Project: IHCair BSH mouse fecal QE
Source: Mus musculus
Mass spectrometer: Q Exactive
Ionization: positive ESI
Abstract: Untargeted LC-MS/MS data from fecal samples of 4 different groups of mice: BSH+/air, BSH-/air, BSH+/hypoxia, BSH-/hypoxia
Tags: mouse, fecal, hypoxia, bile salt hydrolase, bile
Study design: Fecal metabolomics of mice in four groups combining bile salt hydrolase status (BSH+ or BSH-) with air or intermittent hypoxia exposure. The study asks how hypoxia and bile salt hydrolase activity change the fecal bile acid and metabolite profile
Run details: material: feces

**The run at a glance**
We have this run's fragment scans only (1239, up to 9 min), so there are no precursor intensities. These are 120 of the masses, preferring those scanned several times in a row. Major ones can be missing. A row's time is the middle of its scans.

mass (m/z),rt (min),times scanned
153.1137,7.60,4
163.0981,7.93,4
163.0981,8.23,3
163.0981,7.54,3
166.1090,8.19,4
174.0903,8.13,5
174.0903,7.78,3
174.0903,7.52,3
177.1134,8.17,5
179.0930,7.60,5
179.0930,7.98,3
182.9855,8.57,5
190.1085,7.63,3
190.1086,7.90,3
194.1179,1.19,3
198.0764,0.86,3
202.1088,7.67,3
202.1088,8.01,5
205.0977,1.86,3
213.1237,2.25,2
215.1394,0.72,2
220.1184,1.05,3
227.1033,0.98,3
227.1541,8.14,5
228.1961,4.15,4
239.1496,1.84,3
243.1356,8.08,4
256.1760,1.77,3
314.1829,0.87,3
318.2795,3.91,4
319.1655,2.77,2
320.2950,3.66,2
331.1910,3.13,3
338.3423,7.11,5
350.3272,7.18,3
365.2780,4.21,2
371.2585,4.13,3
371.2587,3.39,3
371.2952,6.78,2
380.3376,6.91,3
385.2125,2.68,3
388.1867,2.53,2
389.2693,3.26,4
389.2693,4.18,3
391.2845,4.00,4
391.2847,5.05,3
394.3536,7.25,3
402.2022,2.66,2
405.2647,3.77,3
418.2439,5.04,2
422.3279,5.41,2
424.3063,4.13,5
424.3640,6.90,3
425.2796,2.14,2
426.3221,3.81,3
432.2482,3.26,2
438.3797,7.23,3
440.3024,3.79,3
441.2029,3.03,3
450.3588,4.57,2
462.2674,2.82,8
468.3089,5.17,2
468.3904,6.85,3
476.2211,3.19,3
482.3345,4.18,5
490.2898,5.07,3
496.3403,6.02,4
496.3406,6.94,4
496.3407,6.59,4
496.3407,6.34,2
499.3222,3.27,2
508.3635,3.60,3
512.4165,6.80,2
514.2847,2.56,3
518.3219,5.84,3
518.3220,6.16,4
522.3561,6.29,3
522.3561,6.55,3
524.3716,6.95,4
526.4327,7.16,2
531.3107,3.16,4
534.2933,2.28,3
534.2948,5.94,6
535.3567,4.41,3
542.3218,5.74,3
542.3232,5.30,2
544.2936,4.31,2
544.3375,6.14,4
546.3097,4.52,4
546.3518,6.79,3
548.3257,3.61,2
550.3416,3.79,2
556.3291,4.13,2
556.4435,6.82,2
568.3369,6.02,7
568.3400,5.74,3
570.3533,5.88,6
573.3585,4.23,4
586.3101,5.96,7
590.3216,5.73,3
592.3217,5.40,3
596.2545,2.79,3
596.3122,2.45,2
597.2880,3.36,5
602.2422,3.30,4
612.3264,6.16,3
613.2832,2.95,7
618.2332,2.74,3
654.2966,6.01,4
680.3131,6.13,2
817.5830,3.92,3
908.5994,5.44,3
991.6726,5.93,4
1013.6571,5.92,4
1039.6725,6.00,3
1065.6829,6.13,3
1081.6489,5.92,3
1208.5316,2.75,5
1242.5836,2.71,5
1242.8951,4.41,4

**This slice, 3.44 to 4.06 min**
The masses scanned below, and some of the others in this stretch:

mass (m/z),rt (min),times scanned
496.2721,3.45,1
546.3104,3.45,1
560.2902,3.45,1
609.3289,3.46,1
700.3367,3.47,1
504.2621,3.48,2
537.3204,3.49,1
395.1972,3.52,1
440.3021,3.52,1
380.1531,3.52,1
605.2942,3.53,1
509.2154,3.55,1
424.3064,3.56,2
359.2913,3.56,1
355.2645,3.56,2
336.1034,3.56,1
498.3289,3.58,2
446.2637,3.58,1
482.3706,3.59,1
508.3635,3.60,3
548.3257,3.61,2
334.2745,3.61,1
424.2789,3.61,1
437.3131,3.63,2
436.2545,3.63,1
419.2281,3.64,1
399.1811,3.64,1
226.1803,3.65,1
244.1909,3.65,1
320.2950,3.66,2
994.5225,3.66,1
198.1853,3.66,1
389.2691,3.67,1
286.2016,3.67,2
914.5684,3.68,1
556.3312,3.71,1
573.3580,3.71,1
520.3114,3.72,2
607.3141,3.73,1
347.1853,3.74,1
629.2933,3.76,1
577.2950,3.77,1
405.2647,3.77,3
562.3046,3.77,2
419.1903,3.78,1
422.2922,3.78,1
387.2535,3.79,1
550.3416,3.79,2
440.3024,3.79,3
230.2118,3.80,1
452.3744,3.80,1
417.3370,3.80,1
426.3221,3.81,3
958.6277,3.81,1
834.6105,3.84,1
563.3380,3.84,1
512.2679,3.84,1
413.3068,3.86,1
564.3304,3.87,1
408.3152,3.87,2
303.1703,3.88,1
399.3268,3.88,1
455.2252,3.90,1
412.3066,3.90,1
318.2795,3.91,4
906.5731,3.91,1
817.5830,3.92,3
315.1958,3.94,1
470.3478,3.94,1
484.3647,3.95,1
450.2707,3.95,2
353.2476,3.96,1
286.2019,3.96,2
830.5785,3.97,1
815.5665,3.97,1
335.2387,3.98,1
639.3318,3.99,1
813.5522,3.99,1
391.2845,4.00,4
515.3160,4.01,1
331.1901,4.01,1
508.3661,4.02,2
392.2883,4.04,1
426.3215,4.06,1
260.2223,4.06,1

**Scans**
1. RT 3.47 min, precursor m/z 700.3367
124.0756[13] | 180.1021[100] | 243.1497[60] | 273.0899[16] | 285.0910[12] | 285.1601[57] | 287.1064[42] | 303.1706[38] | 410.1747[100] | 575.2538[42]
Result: Ion C35H50N5O8S+, likely [M+H]+ of C35H49N5O8S; structure open. Confidence 0.92. Likely class: Tetrapyrroles and derivatives.
Peaks:
- m/z 124.0756 C7H10NO+
- m/z 180.1021 C10H14NO2+
- m/z 243.1497 C15H19N2O+
- m/z 303.1706 C17H23N2O3+
- m/z 410.1747 C19H28N3O5S+
- m/z 575.2538 C28H39N4O7S+ loss of C7H11NO
Candidates for C35H49N5O8S [M+H]+, with the chance of each:
- CCC1=C(C)C(Cc2[nH]c(Cc3[nH]c(CC4NC(=O)C(C)=C4CC)c(C)c3CCC(=O)O)c(CCC(=O)NCCS(=O)(=O)O)c2C)NC1=O (in silico) 6%
- CCC1=C(C)C(Cc2[nH]c(Cc3[nH]c(CC4NC(=O)C(C)=C4CC)c(C)c3CCC(=O)NCCS(=O)(=O)O)c(CCC(=O)O)c2C)NC1=O (in silico) 5%
- other 89%

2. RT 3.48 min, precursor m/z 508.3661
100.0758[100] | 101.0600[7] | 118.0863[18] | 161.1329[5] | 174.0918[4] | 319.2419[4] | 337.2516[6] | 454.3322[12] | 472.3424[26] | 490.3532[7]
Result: Ion C29H50NO6+, likely [M+H]+ of C29H49NO6; structure open. Confidence 0.96. Likely class: Steroids and steroid derivatives.
Peaks:
- m/z 100.0758 C5H10NO+
- m/z 101.0600 C5H9O2+
- m/z 118.0863 C5H12NO2+
- m/z 161.1329 C12H17+
- m/z 174.0918 C11H12NO+
- m/z 454.3322 C29H44NO3+ loss of 3 H2O
- m/z 472.3424 C29H46NO4+ loss of 2 H2O
- m/z 490.3532 C29H48NO5+ loss of H2O

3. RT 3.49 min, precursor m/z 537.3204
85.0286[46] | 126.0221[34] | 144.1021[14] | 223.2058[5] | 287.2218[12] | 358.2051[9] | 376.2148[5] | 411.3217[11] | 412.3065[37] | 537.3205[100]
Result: Ion C25H49N2O8S+, likely [M+H]+ of C25H48N2O8S; structure open. Confidence 0.91. Likely class: Fatty Acyls.
Peaks:
- m/z 85.0286 C4H5O2+
- m/z 126.0221 C2H8NO3S+
- m/z 144.1021 C7H14NO2+
- m/z 223.2058 C15H27O+
- m/z 287.2218 C16H31O4+
- m/z 358.2051 C18H32NO4S+ loss of C7H17NO4
- m/z 376.2148 C18H34NO5S+ loss of C7H15NO3
- m/z 411.3217 C23H43N2O4+ loss of C2H6O4S
- m/z 412.3065 C23H42NO5+ loss of C2H7NO3S
- m/z 537.3205 C25H49N2O8S+ (precursor)
Candidates for C25H48N2O8S [M+H]+, with the chance of each:
- C[N+](C)(C)CC(CC(=O)[O-])OC(=O)CCCCCCCCCCCCCCC(=O)NCCS(=O)(=O)O (in silico) 22%
- other 78%

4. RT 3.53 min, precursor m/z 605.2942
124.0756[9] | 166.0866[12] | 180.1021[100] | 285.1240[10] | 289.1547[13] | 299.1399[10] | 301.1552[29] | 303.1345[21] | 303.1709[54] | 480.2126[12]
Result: Ion C33H41N4O7+, likely [M+H]+ of C33H40N4O7; structure open. Confidence 0.87. Likely class: Tetrapyrroles and derivatives.
Peaks:
- m/z 124.0756 C7H10NO+
- m/z 166.0866 C9H12NO2+
- m/z 180.1021 C10H14NO2+
- m/z 285.1240 C16H17N2O3+
- m/z 289.1547 C16H21N2O3+
- m/z 299.1399 C17H19N2O3+
- m/z 301.1552 C17H21N2O3+
- m/z 303.1345 C16H19N2O4+
- m/z 303.1709 C17H23N2O3+
- m/z 480.2126 C26H30N3O6+ loss of C7H11NO

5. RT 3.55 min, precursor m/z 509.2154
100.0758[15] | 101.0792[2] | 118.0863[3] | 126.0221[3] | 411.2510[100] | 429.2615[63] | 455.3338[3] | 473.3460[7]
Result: Ion C24H38NaO8S+, likely [M+Na]+ of C24H38O8S; structure open. Confidence 0.94. Likely class: Steroids and steroid derivatives.
Peaks:
- m/z 411.2510 C24H36NaO4+ loss of H2O4S
- m/z 429.2615 C24H38NaO5+ loss of SO3
Candidates for C24H38O8S [M+Na]+, with the chance of each:
- CC(CCC(=O)O)C1CCC2C3C(OS(=O)(=O)O)CC4CC(=O)CCC4(C)C3CC(O)C12C 6%
- CC(CCC(=O)O)C1CCC2C3C(O)C=C4CC(OS(=O)(=O)O)CCC4(C)C3CC(O)C12C (in silico) 4%
- other 90%

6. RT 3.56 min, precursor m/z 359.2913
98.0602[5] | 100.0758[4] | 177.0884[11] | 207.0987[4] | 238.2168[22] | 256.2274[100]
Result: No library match. Tentative formulas, best first: C19H39N2O4+, score 0.37. Low-mass fragments fit 98.0602 C5H8NO+.

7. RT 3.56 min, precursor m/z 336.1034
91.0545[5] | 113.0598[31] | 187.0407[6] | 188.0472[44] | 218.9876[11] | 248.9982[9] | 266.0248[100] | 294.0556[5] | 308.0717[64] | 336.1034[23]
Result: [M+H]+ of Fenamiphos-sulfone (C13H22NO5PS); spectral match. CCOP(=O)(NC(C)C)Oc1ccc(S(C)(=O)=O)c(C)c1.
Peaks:
- m/z 188.0472 C7H11NO3P+ loss of C6H12O2S
- m/z 218.9876 C7H8O4PS+ loss of C6H15NO
- m/z 248.9982 C8H10O5PS+ loss of C5H13N
- m/z 266.0248 C8H13NO5PS+ loss of C5H10
- m/z 294.0556 C10H17NO5PS+ loss of C3H6
- m/z 308.0717 C11H19NO5PS+ loss of C2H4
- m/z 336.1034 C13H23NO5PS+ (precursor)

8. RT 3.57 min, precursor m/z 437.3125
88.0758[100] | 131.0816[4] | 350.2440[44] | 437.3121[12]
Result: Ion C23H41N4O4+, likely [M+H]+ of C23H40N4O4; structure open. Confidence 0.98. Likely class: Oxazinanes.
Peaks:
- m/z 88.0758 C4H10NO+
- m/z 350.2440 C19H32N3O3+ loss of C4H9NO
- m/z 437.3121 C23H41N4O4+ (precursor)
Candidates for C23H40N4O4 [M+H]+, with the chance of each:
- O=C(NC1CCC(CC2CCC(NC(=O)N3CCOCC3)CC2)CC1)N1CCOCC1 (in silico) 22%
- other 78%

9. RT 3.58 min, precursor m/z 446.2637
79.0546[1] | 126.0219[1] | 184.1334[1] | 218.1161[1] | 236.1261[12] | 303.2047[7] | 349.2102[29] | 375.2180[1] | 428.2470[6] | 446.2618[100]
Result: Ion C22H37N3NaO5+, likely [M+Na]+ of C22H37N3O5; structure open. Confidence 0.91.
Peaks:
- m/z 79.0546 C6H7+
- m/z 218.1161 C11H17NNaO2+
- m/z 236.1261 C11H19NNaO3+
- m/z 303.2047 C16H28N2NaO2+ loss of C6H9NO3
- m/z 349.2102 C17H30N2NaO4+ loss of C5H7NO
- m/z 446.2618 C22H37N3NaO5+ (precursor)

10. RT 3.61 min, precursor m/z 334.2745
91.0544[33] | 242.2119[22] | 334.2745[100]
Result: The ion is C21H36NO2+. Confidence 0.99.
Peaks:
- m/z 91.0544 C7H7+
- m/z 242.2119 C14H28NO2+ loss of C7H8
- m/z 334.2745 C21H36NO2+ (precursor)

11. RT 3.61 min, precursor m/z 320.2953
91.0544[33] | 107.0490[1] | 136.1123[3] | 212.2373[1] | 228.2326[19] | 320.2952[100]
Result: Ion C21H38NO+, likely [M]+ of C21H38NO; structure open. Confidence 0.92. Likely class: Benzene and substituted derivatives.
Peaks:
- m/z 91.0544 C7H7+
- m/z 136.1123 C9H14N+ loss of C12H24O
- m/z 228.2326 C14H30NO+ loss of C7H8
- m/z 320.2952 C21H38NO+ (precursor)
Candidates for C21H38NO [M]+, with the chance of each:
- benzyl-(12-hydroxydodecyl)-dimethylazanium, C[N+](C)(CCCCCCCCCCCCO)Cc1ccccc1 48%
- benzyl-(2-hydroxydodecyl)-dimethylazanium, CCCCCCCCCCC(O)C[N+](C)(C)Cc1ccccc1 12%
- benzyl-(11-hydroxydodecyl)-dimethylazanium, CC(O)CCCCCCCCCC[N+](C)(C)Cc1ccccc1 10%
- other 30%

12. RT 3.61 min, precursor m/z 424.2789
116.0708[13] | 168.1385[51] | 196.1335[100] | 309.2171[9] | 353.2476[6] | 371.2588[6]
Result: Ion C22H38N3O5+, likely [M+H]+ of C22H37N3O5; structure open. Confidence 0.94.
Peaks:
- m/z 116.0708 C5H10NO2+
- m/z 168.1385 C10H18NO+
- m/z 196.1335 C11H18NO2+
- m/z 309.2171 C17H29N2O3+ loss of C5H9NO2

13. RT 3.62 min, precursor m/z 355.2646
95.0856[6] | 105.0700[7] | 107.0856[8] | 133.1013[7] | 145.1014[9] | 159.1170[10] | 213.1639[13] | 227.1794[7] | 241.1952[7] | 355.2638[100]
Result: The ion is C24H35O2+. Confidence 1.00. Likely class: Steroids and steroid derivatives.
Peaks:
- m/z 95.0856 C7H11+
- m/z 105.0700 C8H9+
- m/z 107.0856 C8H11+
- m/z 133.1013 C10H13+
- m/z 145.1014 C11H13+
- m/z 159.1170 C12H15+ loss of C12H20O2
- m/z 213.1639 C16H21+ loss of C8H14O2
- m/z 227.1794 C17H23+ loss of C7H12O2
- m/z 241.1952 C18H25+ loss of C6H10O2
- m/z 355.2638 C24H35O2+ (precursor)

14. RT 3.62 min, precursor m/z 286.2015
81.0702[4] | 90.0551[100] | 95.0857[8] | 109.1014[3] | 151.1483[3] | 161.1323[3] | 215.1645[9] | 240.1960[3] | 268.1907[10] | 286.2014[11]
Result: Level 3: related to FA 13:1 amide of alanine, with +O -CH2 (+1.9793 Da). 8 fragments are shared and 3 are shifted. That gives C15H27NO4 ([M+H]+). The formula is firmer than the structure.
Peaks:
- m/z 81.0702 C6H9+
- m/z 90.0551 C3H8NO2+ loss of C12H20O2
- m/z 95.0857 C7H11+ loss of C8H17NO4
- m/z 109.1014 C8H13+ loss of C7H15NO4
- m/z 240.1960 C14H26NO2+ loss of CH2O2
- m/z 268.1907 C15H26NO3+ loss of H2O
- m/z 286.2014 C15H28NO4+ (precursor)

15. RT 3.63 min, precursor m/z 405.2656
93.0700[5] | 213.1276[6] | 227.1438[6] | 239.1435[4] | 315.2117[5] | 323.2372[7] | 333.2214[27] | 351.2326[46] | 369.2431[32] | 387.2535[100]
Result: Ion C24H37O5+, likely [M+H]+ of C24H36O5; structure open. Confidence 0.84. Likely class: Steroids and steroid derivatives.
Peaks:
- m/z 93.0700 C7H9+
- m/z 213.1276 C15H17O+ loss of C9H20O4
- m/z 227.1438 C16H19O+ loss of C8H18O4
- m/z 315.2117 C24H27+
- m/z 323.2372 C23H31O+
- m/z 333.2214 C24H29O+
- m/z 351.2326 C24H31O2+ loss of 3 H2O
- m/z 369.2431 C24H33O3+ loss of 2 H2O
- m/z 387.2535 C24H35O4+ loss of H2O
Candidates for C24H36O5 [M+H]+, with the chance of each:
- 12alpha-hydroxy-3,7-diketocholanic acid, CC(CCC(=O)O)C1CCC2C3C(=O)CC4CC(=O)CCC4(C)C3CC(O)C12C 15%
- 3alpha,12alpha-Dihydroxy-6-oxo-5beta-chol-7-en-24-oic Acid, CC(CCC(=O)O)C1CCC2C3=CC(=O)C4CC(O)CCC4(C)C3CC(O)C21C 9%
- 6,7-diketolithocholic acid, CC(CCC(=O)O)C1CCC2C3C(=O)C(=O)C4CC(O)CCC4(C)C3CCC12C 4%
- 3alpha-Hydroxy-1,7-dioxo-5beta-cholan-24-oic Acid, CC(CCC(=O)O)C1CCC2C3C(=O)CC4CC(O)CC(=O)C4(C)C3CCC12C 4%
- 2beta,3beta-Dihydroxy-6-oxo-5alpha-chol-7-en-24-oic acid, CC(CCC(=O)O)C1CCC2C3=CC(=O)C4CC(O)C(O)CC4(C)C3CCC21C 3%
- other 65%

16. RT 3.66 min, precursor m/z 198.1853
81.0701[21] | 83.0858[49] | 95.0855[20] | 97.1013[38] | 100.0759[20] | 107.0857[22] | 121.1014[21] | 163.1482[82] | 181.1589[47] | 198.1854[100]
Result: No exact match. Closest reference: 3-hydroxylauric acid, CCCCCCCCCC(O)CC(=O)O ([M+H-H2O]+ 199.1693), shifted by -0.9840 (+HN -O). (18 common, 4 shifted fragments) That gives C12H24NO+. Reads as O replaced by NH (such as acid to amide).
Peaks:
- m/z 81.0701 C6H9+ loss of C6H15NO
- m/z 83.0858 C6H11+ loss of C6H13NO
- m/z 95.0855 C7H11+ loss of C5H13NO
- m/z 97.1013 C7H13+ loss of C5H11NO
- m/z 100.0759 C5H10NO+ loss of C7H14
- m/z 107.0857 C8H11+
- m/z 121.1014 C9H13+
- m/z 163.1482 C12H19+ loss of H2O + NH3
- m/z 181.1589 C12H21O+ loss of NH3
- m/z 198.1854 C12H24NO+ (precursor)

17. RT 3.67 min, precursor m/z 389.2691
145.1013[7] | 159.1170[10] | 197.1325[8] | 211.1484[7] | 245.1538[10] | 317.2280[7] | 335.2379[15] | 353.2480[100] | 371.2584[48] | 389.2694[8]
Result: The ion is C24H37O4+. Confidence 1.00. Likely class: Steroids and steroid derivatives.
Peaks:
- m/z 145.1013 C11H13+
- m/z 159.1170 C12H15+
- m/z 197.1325 C15H17+ loss of C9H20O4
- m/z 211.1484 C16H19+ loss of C8H18O4
- m/z 245.1538 C16H21O2+ loss of C8H16O2
- m/z 317.2280 C24H29+
- m/z 335.2379 C24H31O+ loss of 3 H2O
- m/z 353.2480 C24H33O2+ loss of 2 H2O
- m/z 371.2584 C24H35O3+ loss of H2O
- m/z 389.2694 C24H37O4+ (precursor)

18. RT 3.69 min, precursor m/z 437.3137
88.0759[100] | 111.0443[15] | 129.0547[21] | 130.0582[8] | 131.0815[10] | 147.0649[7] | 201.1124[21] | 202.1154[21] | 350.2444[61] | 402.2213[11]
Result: Ion C23H41N4O4+, likely [M+H]+ of C23H40N4O4; structure open. Confidence 0.88. Likely class: Oxazinanes. This scan alone may not settle the call.
Peaks:
- m/z 88.0759 C4H10NO+
- m/z 111.0443 C6H7O2+
- m/z 129.0547 C6H9O3+
- m/z 131.0815 C5H11N2O2+
- m/z 147.0649 C6H11O4+
- m/z 201.1124 C10H17O4+
- m/z 350.2444 C19H32N3O3+ loss of C4H9NO
Candidates for C23H40N4O4 [M+H]+, with the chance of each:
- O=C(NC1CCC(CC2CCC(NC(=O)N3CCOCC3)CC2)CC1)N1CCOCC1 (in silico) 18%
- other 82%

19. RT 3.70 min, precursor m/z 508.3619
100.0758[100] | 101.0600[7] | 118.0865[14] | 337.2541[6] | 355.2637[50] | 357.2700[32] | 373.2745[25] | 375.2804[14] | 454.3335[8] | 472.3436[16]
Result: [M+H]+ of C29H49NO6; a weak lead is Val-CA, CC(C)C(NC(=O)CCC(C)C1CCC2C3C(O)CC4CC(O)CCC4(C)C3CC(O)C12C)C(=O)O or something close to it. Confidence 0.52. Likely class: Steroids and steroid derivatives.
Peaks:
- m/z 100.0758 C5H10NO+
- m/z 101.0600 C5H9O2+
- m/z 118.0865 C5H12NO2+
- m/z 373.2745 C24H37O3+ loss of C5H13NO3
- m/z 454.3335 C29H44NO3+ loss of 3 H2O
- m/z 472.3436 C29H46NO4+ loss of 2 H2O

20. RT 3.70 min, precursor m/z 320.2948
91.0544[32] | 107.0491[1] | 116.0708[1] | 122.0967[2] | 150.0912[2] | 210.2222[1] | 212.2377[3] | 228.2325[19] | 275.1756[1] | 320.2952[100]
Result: Ion C21H38NO+, likely [M]+ of C21H38NO; structure open. Confidence 0.91. Likely class: Benzene and substituted derivatives.
Peaks:
- m/z 91.0544 C7H7+
- m/z 122.0967 C8H12N+ loss of C13H26O
- m/z 150.0912 C9H12NO+ loss of C12H26
- m/z 212.2377 C14H30N+ loss of C7H8O
- m/z 228.2325 C14H30NO+ loss of C7H8
- m/z 320.2952 C21H38NO+ (precursor)
Candidates for C21H38NO [M]+, with the chance of each:
- benzyl-(12-hydroxydodecyl)-dimethylazanium, C[N+](C)(CCCCCCCCCCCCO)Cc1ccccc1 48%
- benzyl-(2-hydroxydodecyl)-dimethylazanium, CCCCCCCCCCC(O)C[N+](C)(C)Cc1ccccc1 12%
- benzyl-(11-hydroxydodecyl)-dimethylazanium, CC(O)CCCCCCCCCC[N+](C)(C)Cc1ccccc1 10%
- other 30%

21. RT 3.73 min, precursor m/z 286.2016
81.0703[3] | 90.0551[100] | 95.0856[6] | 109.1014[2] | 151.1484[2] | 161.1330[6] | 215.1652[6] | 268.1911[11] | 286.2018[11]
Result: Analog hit: 3-hydroxydecanoyl alanine | CCCCCCCC(O)CC(=O)NC(C)C(=O)O | [M+H]+ | delta +26.0157 | +C2H2. 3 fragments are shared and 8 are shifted. So [M+H]+ of C15H27NO4. Likely change: C2H2 more (two carbons and a double bond). The scaffold is a hypothesis.
Peaks:
- m/z 81.0703 C6H9+
- m/z 90.0551 C3H8NO2+ loss of C12H20O2
- m/z 95.0856 C7H11+ loss of C8H17NO4
- m/z 109.1014 C8H13+ loss of C7H15NO4
- m/z 151.1484 C11H19+ loss of C4H9NO4
- m/z 161.1330 C12H17+
- m/z 268.1911 C15H26NO3+ loss of H2O
- m/z 286.2018 C15H28NO4+ (precursor)

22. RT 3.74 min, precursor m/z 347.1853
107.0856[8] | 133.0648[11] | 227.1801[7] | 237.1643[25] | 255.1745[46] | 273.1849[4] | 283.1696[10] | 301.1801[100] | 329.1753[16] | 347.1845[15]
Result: Ion C20H27O5+, likely [M+H]+ of C20H26O5; structure open. This scan alone may not settle the call. Confidence 0.85.
Peaks:
- m/z 107.0856 C8H11+
- m/z 133.0648 C9H9O+
- m/z 227.1801 C17H23+ loss of C3H4O5
- m/z 237.1643 C18H21+ loss of C2H6O5
- m/z 255.1745 C18H23O+ loss of C2H4O4
- m/z 283.1696 C19H23O2+ loss of CH2O2 + H2O
- m/z 301.1801 C19H25O3+ loss of CH2O2
- m/z 329.1753 C20H25O4+ loss of H2O
- m/z 347.1845 C20H27O5+ (precursor)
Candidates for C20H26O5 [M+H]+, with the chance of each:
- C=C1CC23CC1C(=O)CC2C1(C)CCCC(C)(C(=O)O)C1C3C(=O)O 5%
- Gibberellin A37, C=C1CC23CC1CCC2C12CCC(O)C(C)(C(=O)OC1)C2C3C(=O)O 5%
- other 90%

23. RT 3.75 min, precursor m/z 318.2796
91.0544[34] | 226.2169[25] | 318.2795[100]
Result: The ion is C21H36NO+. Confidence 0.99.
Peaks:
- m/z 91.0544 C7H7+
- m/z 226.2169 C14H28NO+ loss of C7H8
- m/z 318.2795 C21H36NO+ (precursor)

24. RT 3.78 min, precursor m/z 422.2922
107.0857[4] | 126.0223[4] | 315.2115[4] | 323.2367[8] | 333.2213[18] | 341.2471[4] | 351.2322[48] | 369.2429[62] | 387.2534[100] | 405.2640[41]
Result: Appears at about the same time as scan 15, and together they fit one molecule, C24H36O5, as [M+H]+ there and [M+NH4]+ here. [M+NH4]+ of C24H36O5; a weak lead is 3a-7,12-diketo-cholanic-acid, CC(CCC(=O)O)C1CCC2C3C(=O)CC4CC(O)CCC4(C)C3CC(=O)C12C or something close to it. Confidence 0.67. Likely class: Steroids and steroid derivatives.
Peaks:
- m/z 323.2367 C23H31O+
- m/z 333.2213 C24H29O+
- m/z 341.2471 C23H33O2+
- m/z 351.2322 C24H31O2+
- m/z 369.2429 C24H33O3+ loss of 2 H2O + NH3
- m/z 387.2534 C24H35O4+ loss of H2O + NH3
- m/z 405.2640 C24H37O5+ loss of NH3
Candidates for C24H36O5 [M+NH4]+, with the chance of each:
- 3a-7,12-diketo-cholanic-acid, CC(CCC(=O)O)C1CCC2C3C(=O)CC4CC(O)CCC4(C)C3CC(=O)C12C 45%
- other 55%

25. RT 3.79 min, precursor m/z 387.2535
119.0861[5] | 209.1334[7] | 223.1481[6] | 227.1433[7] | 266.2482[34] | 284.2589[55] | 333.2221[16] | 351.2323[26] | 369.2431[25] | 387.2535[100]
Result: Elutes with scan 15, and together they fit one molecule, C24H36O5, as [M+H]+ there and [M+H-H2O]+ here. That would make the ion C24H35O4+.

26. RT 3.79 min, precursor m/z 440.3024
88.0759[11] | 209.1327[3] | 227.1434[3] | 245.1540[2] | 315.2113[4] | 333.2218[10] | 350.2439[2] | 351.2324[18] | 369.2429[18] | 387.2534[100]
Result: Ion C24H42NO6+, likely [M+NH4]+ of C24H38O6; structure open. Confidence 0.96. Likely class: Steroids and steroid derivatives.
Peaks:
- m/z 351.2324 C24H31O2+
- m/z 369.2429 C24H33O3+
- m/z 387.2534 C24H35O4+ loss of 2 H2O + NH3

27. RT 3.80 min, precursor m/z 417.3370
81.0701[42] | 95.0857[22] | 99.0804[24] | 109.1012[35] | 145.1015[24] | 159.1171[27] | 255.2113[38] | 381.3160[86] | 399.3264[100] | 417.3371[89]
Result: The ion is C27H45O3+. Confidence 1.00. Likely class: Steroids and steroid derivatives.
Peaks:
- m/z 81.0701 C6H9+
- m/z 95.0857 C7H11+
- m/z 99.0804 C6H11O+
- m/z 109.1012 C8H13+
- m/z 145.1015 C11H13+
- m/z 159.1171 C12H15+
- m/z 255.2113 C19H27+ loss of C8H18O3
- m/z 381.3160 C27H41O+ loss of 2 H2O
- m/z 399.3264 C27H43O2+ loss of H2O
- m/z 417.3371 C27H45O3+ (precursor)

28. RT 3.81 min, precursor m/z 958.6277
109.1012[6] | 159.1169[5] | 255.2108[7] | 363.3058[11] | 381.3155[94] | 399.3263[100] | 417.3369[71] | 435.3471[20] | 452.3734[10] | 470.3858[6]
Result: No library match. No formula scored well. Low-mass fragments fit 159.1169 C12H15+, 109.1012 C8H13+.

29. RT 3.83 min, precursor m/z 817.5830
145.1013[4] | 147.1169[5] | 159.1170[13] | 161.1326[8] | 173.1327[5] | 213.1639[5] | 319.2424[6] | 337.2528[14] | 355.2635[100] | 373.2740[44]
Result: The ion is C48H81O10+. Confidence 1.00. Likely class: Steroids and steroid derivatives.
Peaks:
- m/z 145.1013 C11H13+
- m/z 147.1169 C11H15+
- m/z 159.1170 C12H15+
- m/z 161.1326 C12H17+
- m/z 173.1327 C13H17+
- m/z 213.1639 C16H21+
- m/z 319.2424 C24H31+
- m/z 337.2528 C24H33O+
- m/z 355.2635 C24H35O2+
- m/z 373.2740 C24H37O3+

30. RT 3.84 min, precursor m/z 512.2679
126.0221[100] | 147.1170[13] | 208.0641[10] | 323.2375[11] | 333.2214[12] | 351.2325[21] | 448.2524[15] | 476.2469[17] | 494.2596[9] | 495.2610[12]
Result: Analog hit: taurohyocholic acid | CC(CCC(=O)NCCS(=O)(=O)O)C1CCC2C3C(O)C(O)C4CC(O)CCC4(C)C3CCC12C | [M+H-H2O]+ | delta +13.9793 | +O -H2. (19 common, 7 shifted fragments) That gives C26H42NO7S+. The formula is firmer than the structure.
Peaks:
- m/z 126.0221 C2H8NO3S+
- m/z 147.1170 C11H15+
- m/z 208.0641 C7H14NO4S+
- m/z 333.2214 C24H29O+
- m/z 351.2325 C24H31O2+
- m/z 476.2469 C26H38NO5S+ loss of 2 H2O
- m/z 494.2596 C26H40NO6S+ loss of H2O

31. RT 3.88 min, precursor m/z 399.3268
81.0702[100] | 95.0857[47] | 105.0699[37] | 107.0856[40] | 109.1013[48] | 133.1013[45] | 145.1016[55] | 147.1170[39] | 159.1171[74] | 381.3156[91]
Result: The ion is C27H43O2+. Confidence 1.00. Likely class: Steroids and steroid derivatives.
Peaks:
- m/z 81.0702 C6H9+
- m/z 95.0857 C7H11+
- m/z 105.0699 C8H9+
- m/z 107.0856 C8H11+
- m/z 109.1013 C8H13+
- m/z 133.1013 C10H13+
- m/z 145.1016 C11H13+
- m/z 147.1170 C11H15+
- m/z 159.1171 C12H15+
- m/z 381.3156 C27H41O+ loss of H2O

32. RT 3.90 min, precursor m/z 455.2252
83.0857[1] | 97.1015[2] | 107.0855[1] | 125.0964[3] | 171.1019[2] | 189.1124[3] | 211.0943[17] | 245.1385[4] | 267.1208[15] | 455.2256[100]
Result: Ion formula probably C21H36NaO9+.
Peaks:
- m/z 97.1015 C7H13+
- m/z 107.0855 C8H11+
- m/z 125.0964 C8H13O+
- m/z 171.1019 C9H15O3+
- m/z 189.1124 C9H17O4+
- m/z 211.0943 C9H16NaO4+
- m/z 245.1385 C12H21O5+
- m/z 267.1208 C12H20NaO5+ loss of C9H16O4
- m/z 455.2256 C21H36NaO9+ (precursor)

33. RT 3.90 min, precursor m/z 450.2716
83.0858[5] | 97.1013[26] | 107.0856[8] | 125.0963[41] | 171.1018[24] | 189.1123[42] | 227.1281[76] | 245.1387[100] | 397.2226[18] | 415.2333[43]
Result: Ion formula probably C21H40NO9+.
Peaks:
- m/z 83.0858 C6H11+
- m/z 97.1013 C7H13+
- m/z 107.0856 C8H11+
- m/z 125.0963 C8H13O+
- m/z 171.1018 C9H15O3+
- m/z 189.1123 C9H17O4+
- m/z 227.1281 C12H19O4+
- m/z 245.1387 C12H21O5+
- m/z 397.2226 C21H33O7+ loss of 2 H2O + NH3
- m/z 415.2333 C21H35O8+ loss of H2O + NH3

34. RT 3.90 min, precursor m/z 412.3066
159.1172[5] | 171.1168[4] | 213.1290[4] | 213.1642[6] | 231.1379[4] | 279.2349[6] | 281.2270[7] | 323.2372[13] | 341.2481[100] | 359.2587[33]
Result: [M+NH4]+ of C23H38O5; best candidate, uncertain: Norcholic acid, CC(CC(=O)O)C1CCC2C3C(O)CC4CC(O)CCC4(C)C3CC(O)C12C. Confidence 0.53. Likely class: Steroids and steroid derivatives.
Peaks:
- m/z 159.1172 C12H15+
- m/z 213.1642 C16H21+
- m/z 281.2270 C21H29+
- m/z 323.2372 C23H31O+
- m/z 341.2481 C23H33O2+
- m/z 359.2587 C23H35O3+ loss of 2 H2O + NH3
Candidates for C23H38O5 [M+NH4]+, with the chance of each:
- Norcholic acid, CC(CC(=O)O)C1CCC2C3C(O)CC4CC(O)CCC4(C)C3CC(O)C12C 53%
- CC(CCC(=O)O)C1CCC2C1C(O)CC1C2C(O)CC2CC(O)CCC21C 8%
- CC(CCC(=O)O)C1CCC2C3C(O)CC4CC(O)CCC4C3CC(O)C12C 5%
- Noravicholic acid, CC(CC(=O)O)C1C(O)CC2C3C(O)CC4CC(O)CCC4(C)C3CCC21C 4%
- CC(CCC(=O)O)C1C(O)CC2C1CCC1C2C(O)CC2CC(O)CCC21C 4%
- other 26%

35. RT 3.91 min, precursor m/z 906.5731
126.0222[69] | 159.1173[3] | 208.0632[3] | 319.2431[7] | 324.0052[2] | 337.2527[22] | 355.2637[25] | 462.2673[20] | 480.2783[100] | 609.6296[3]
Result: Ion C50H84NO11S+, likely [M+H]+ of C50H83NO11S; structure open. Confidence 0.90. Likely class: Steroids and steroid derivatives.
Peaks:
- m/z 126.0222 C2H8NO3S+
- m/z 319.2431 C24H31+
- m/z 337.2527 C24H33O+
- m/z 355.2637 C24H35O2+
- m/z 462.2673 C26H40NO4S+

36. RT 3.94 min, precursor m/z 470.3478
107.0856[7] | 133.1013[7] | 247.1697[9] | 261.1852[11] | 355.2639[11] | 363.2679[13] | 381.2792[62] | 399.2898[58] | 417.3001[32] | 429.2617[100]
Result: Ion C26H48NO6+, likely [M+NH4]+ of C26H44O6; structure open. Confidence 0.96. Likely class: Steroids and steroid derivatives.
Peaks:
- m/z 107.0856 C8H11+
- m/z 133.1013 C10H13+
- m/z 247.1697 C16H23O2+
- m/z 355.2639 C24H35O2+
- m/z 381.2792 C26H37O2+
- m/z 399.2898 C26H39O3+
- m/z 417.3001 C26H41O4+ loss of 2 H2O + NH3
Candidates for C26H44O6 [M+NH4]+, with the chance of each:
- CCC1C(O)C2C(CC(O)C3(C)C2CC(O)C3C(C)CCC(=O)O)C2(C)CCC(O)CC12 10%
- CCC1C(O)C2C(CC(O)C3(C)C(CCC(CO)C(=O)O)CCC23)C2(C)CCC(O)CC12 3%
- CCC1C(O)C2C(CC(O)C3(C)C(C(C)CC(O)C(=O)O)CCC23)C2(C)CCC(O)CC12 3%
- CC(O)C1C(O)C2C(CC(O)C3(C)C(C(C)CCC(=O)O)CCC23)C2(C)CCC(O)CC12 (in silico) 3%
- other 81%

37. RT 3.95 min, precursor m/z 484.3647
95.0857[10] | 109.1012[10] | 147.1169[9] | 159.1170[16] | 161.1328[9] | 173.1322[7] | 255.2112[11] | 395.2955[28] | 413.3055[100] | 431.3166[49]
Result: Ion C27H50NO6+, likely [M+NH4]+ of C27H46O6; structure open. Confidence 0.98. Likely class: Steroids and steroid derivatives.
Peaks:
- m/z 95.0857 C7H11+
- m/z 109.1012 C8H13+
- m/z 147.1169 C11H15+
- m/z 159.1170 C12H15+
- m/z 161.1328 C12H17+
- m/z 173.1322 C13H17+
- m/z 255.2112 C19H27+
- m/z 395.2955 C27H39O2+
- m/z 413.3055 C27H41O3+
- m/z 431.3166 C27H43O4+ loss of 2 H2O + NH3
Candidates for C27H46O6 [M+NH4]+, with the chance of each:
- CC(CCC(O)C(C)C(=O)O)C1CCC2C3C(O)CC4CC(O)CCC4(C)C3CC(O)C12C 9%
- CC(CCCC(CO)C(=O)O)C1CCC2C3C(O)CC4CC(O)CCC4(C)C3CC(O)C12C 8%
- CC(CCCC(C)C1CCC2C3C(O)CC4CC(O)CC(O)C4(C)C3CC(O)C12C)C(=O)O 3%
- other 80%

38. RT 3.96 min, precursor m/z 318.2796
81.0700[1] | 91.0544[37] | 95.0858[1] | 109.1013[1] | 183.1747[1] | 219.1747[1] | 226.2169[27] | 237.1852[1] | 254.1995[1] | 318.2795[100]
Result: The ion is C21H36NO+. Confidence 1.00. Likely class: Benzene and substituted derivatives.
Peaks:
- m/z 91.0544 C7H7+
- m/z 226.2169 C14H28NO+ loss of C7H8
- m/z 318.2795 C21H36NO+ (precursor)

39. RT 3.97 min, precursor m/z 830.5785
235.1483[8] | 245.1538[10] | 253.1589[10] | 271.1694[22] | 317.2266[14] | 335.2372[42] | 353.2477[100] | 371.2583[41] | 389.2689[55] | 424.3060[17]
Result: Likely 3-Dehydrocholic acid, CC(CCC(=O)O)C1CCC2C3C(O)CC4CC(=O)CCC4(C)C3CC(O)C12C or a close isomer (C24H38O5, [2M+NH4]+). Confidence 0.81. Likely class: Steroids and steroid derivatives. This ion alone may not settle the call.
Peaks:
- m/z 235.1483 C18H19+
- m/z 245.1538 C16H21O2+
- m/z 253.1589 C18H21O+
- m/z 271.1694 C18H23O2+
- m/z 317.2266 C24H29+
- m/z 335.2372 C24H31O+
- m/z 353.2477 C24H33O2+
- m/z 371.2583 C24H35O3+
- m/z 389.2689 C24H37O4+
- m/z 424.3060 C24H42NO5+

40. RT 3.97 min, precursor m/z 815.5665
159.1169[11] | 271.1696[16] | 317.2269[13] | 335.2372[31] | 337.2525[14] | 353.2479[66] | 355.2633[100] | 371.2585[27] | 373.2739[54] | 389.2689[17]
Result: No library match. No formula scored well. Low-mass fragments fit 159.1169 C12H15+.

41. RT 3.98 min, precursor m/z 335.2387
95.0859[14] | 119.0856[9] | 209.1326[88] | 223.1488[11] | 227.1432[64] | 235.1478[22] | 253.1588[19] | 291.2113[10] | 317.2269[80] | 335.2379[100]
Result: Ion formula probably C24H31O+. May be an in-source fragment. Confidence 0.85.
Peaks:
- m/z 95.0859 C7H11+
- m/z 119.0856 C9H11+
- m/z 209.1326 C16H17+ loss of C8H14O
- m/z 223.1488 C17H19+ loss of C7H12O
- m/z 227.1432 C16H19O+ loss of C8H12
- m/z 235.1478 C18H19+ loss of C6H12O
- m/z 253.1588 C18H21O+ loss of C6H10
- m/z 291.2113 C22H27+ loss of C2H4O
- m/z 317.2269 C24H29+ loss of H2O
- m/z 335.2379 C24H31O+ (precursor)

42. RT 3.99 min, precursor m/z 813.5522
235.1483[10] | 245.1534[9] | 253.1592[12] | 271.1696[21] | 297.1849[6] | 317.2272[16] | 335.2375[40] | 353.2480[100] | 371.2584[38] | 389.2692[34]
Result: Elutes with scan 39, and the two masses fit one molecule, C24H38O5, as [2M+NH4]+ there and [2M+H]+ here. That would make the ion C48H77O10+.
Peaks:
- m/z 235.1483 C18H19+
- m/z 245.1534 C16H21O2+
- m/z 253.1592 C18H21O+
- m/z 271.1696 C18H23O2+
- m/z 297.1849 C20H25O2+
- m/z 317.2272 C24H29+
- m/z 335.2375 C24H31O+
- m/z 353.2480 C24H33O2+
- m/z 371.2584 C24H35O3+
- m/z 389.2692 C24H37O4+

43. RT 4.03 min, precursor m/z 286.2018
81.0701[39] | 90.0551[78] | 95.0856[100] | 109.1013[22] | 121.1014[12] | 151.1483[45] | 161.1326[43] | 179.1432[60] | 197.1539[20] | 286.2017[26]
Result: The ion is C15H28NO4+. Confidence 1.00. Likely class: Carboxylic acids and derivatives.
Peaks:
- m/z 81.0701 C6H9+
- m/z 90.0551 C3H8NO2+ loss of C12H20O2
- m/z 95.0856 C7H11+ loss of C8H17NO4
- m/z 109.1013 C8H13+ loss of C7H15NO4
- m/z 121.1014 C9H13+ loss of C6H15NO4
- m/z 151.1483 C11H19+ loss of C4H9NO4
- m/z 161.1326 C12H17+
- m/z 179.1432 C12H19O+ loss of C3H9NO3
- m/z 197.1539 C12H21O2+ loss of C3H7NO2
- m/z 286.2017 C15H28NO4+ (precursor)

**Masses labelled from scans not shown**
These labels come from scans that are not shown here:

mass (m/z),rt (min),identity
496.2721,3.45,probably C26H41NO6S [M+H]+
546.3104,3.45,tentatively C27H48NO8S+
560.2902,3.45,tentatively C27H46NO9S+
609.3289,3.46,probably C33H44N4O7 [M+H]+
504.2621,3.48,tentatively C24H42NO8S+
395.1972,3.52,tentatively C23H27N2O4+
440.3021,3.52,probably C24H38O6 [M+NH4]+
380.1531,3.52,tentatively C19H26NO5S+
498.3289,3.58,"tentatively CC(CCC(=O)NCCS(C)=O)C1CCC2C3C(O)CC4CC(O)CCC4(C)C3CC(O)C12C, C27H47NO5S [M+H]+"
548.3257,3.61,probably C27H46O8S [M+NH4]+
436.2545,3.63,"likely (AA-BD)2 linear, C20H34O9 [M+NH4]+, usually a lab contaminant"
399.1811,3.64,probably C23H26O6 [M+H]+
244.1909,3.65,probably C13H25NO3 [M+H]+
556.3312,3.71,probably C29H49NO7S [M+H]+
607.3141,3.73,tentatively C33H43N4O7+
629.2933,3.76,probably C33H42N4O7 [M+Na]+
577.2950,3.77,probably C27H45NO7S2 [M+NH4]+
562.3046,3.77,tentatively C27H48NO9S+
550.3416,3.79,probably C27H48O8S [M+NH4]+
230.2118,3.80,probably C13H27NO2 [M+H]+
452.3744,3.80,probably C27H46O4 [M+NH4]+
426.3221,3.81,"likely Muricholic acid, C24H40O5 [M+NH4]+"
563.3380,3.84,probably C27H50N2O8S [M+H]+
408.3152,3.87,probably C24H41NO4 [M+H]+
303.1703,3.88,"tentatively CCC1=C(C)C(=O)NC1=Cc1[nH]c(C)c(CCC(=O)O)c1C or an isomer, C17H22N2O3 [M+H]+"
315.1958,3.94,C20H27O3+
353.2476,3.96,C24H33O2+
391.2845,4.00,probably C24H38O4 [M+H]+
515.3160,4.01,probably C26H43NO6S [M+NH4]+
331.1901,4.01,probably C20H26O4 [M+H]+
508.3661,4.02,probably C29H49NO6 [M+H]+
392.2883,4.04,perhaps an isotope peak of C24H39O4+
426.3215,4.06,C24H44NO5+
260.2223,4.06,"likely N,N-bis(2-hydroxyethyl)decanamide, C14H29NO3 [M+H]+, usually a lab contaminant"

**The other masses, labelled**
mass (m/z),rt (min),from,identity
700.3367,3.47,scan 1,probably C35H49N5O8S [M+H]+
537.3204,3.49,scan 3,probably C25H48N2O8S [M+H]+
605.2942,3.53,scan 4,probably C33H40N4O7 [M+H]+
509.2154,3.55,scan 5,probably C24H38O8S [M+Na]+
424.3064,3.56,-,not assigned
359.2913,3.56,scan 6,not assigned
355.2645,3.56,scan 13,C24H35O2+
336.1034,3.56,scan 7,"putatively Fenamiphos-sulfone, C13H22NO5PS [M+H]+"
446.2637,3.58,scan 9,probably C22H37N3O5 [M+Na]+
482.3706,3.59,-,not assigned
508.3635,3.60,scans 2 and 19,"tentatively Val-CA or an isomer, C29H49NO6 [M+H]+"
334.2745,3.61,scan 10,C21H36NO2+
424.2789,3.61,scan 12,probably C22H37N3O5 [M+H]+
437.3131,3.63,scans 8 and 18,probably C23H40N4O4 [M+H]+
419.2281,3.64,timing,"probably [M+H]+ of the molecule that gives 436.2545 (likely (AA-BD)2 linear), usually a lab contaminant"
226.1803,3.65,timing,probably [M+H-H2O]+ of the molecule that gives 244.1909 (C13H25NO3)
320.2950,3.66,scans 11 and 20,probably C21H38NO [M]+
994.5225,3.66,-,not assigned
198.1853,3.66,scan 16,C12H24NO+
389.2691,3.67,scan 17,C24H37O4+
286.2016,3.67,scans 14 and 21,probably C15H27NO4 [M+H]+
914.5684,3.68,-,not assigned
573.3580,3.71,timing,probably [M+NH4]+ of the molecule that gives 556.3312 (C29H49NO7S)
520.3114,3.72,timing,probably [M+H-2H2O]+ of the molecule that gives 556.3312 (C29H49NO7S)
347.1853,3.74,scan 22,probably C20H26O5 [M+H]+
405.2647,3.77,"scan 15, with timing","probably [M+H]+ of the molecule that gives 422.2922 (tentatively 3a-7,12-diketo-cholanic-acid or an isomer)"
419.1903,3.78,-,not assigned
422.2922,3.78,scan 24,"tentatively 3a-7,12-diketo-cholanic-acid or an isomer, C24H36O5 [M+NH4]+"
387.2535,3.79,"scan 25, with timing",probably [M+H-2H2O]+ of the molecule that gives 440.3024 (C24H38O6)
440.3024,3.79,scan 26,probably C24H38O6 [M+NH4]+
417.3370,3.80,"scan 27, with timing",probably [M+H-H2O]+ of the molecule that gives 452.3744 (C27H46O4)
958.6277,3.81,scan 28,not assigned
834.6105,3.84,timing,probably [2M+NH4]+ of the molecule that gives 426.3221 (likely Muricholic acid)
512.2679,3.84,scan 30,C26H42NO7S+
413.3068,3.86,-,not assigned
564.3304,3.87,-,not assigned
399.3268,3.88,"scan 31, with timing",probably [M+H-2H2O]+ of the molecule that gives 452.3744 (C27H46O4)
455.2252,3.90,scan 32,tentatively C21H36NaO9+
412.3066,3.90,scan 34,"tentatively Norcholic acid, C23H38O5 [M+NH4]+"
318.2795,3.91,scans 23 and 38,C21H36NO+
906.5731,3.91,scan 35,probably C50H83NO11S [M+H]+
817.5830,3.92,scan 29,C48H81O10+
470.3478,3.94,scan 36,probably C26H44O6 [M+NH4]+
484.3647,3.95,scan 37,probably C27H46O6 [M+NH4]+
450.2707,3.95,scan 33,tentatively C21H40NO9+
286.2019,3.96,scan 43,C15H28NO4+
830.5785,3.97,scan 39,"likely 3-Dehydrocholic acid or an isomer, C24H38O5 [2M+NH4]+"
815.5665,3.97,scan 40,not assigned
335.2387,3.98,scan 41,tentatively C24H31O+
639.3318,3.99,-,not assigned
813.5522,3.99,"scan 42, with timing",probably [2M+H]+ of the molecule that gives 830.5785 (likely 3-Dehydrocholic acid or an isomer)

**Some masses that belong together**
- At 3.63 min, 2 masses probably come from one molecule, likely (AA-BD)2 linear (C20H34O9), usually a lab contaminant: 436.2545 [M+NH4]+ and 419.2281 [M+H]+.
- At 3.65 min, 2 masses probably come from one molecule, C13H25NO3: 244.1909 [M+H]+ and 226.1803 [M+H-H2O]+.
- At 3.71 min, 3 masses probably come from one molecule, C29H49NO7S: 556.3312 [M+H]+, 573.3580 [M+NH4]+ and 520.3114 [M+H-2H2O]+.
- At 3.78 min, 2 masses probably come from one molecule, tentatively 3a-7,12-diketo-cholanic-acid or an isomer (C24H36O5): 422.2922 [M+NH4]+ and 405.2647 [M+H]+.
- At 3.79 min, 2 masses probably come from one molecule, C24H38O6: 440.3024 [M+NH4]+ and 387.2535 [M+H-2H2O]+.
- At 3.80 min, 3 masses probably come from one molecule, C27H46O4: 452.3744 [M+NH4]+, 417.3370 [M+H-H2O]+ and 399.3268 [M+H-2H2O]+.
- At 3.81 min, 2 masses probably come from one molecule, likely Muricholic acid (C24H40O5): 426.3221 [M+NH4]+ and 834.6105 [2M+NH4]+.
- At 3.97 min, 2 masses probably come from one molecule, likely 3-Dehydrocholic acid or an isomer (C24H38O5): 830.5785 [2M+NH4]+ and 813.5522 [2M+H]+.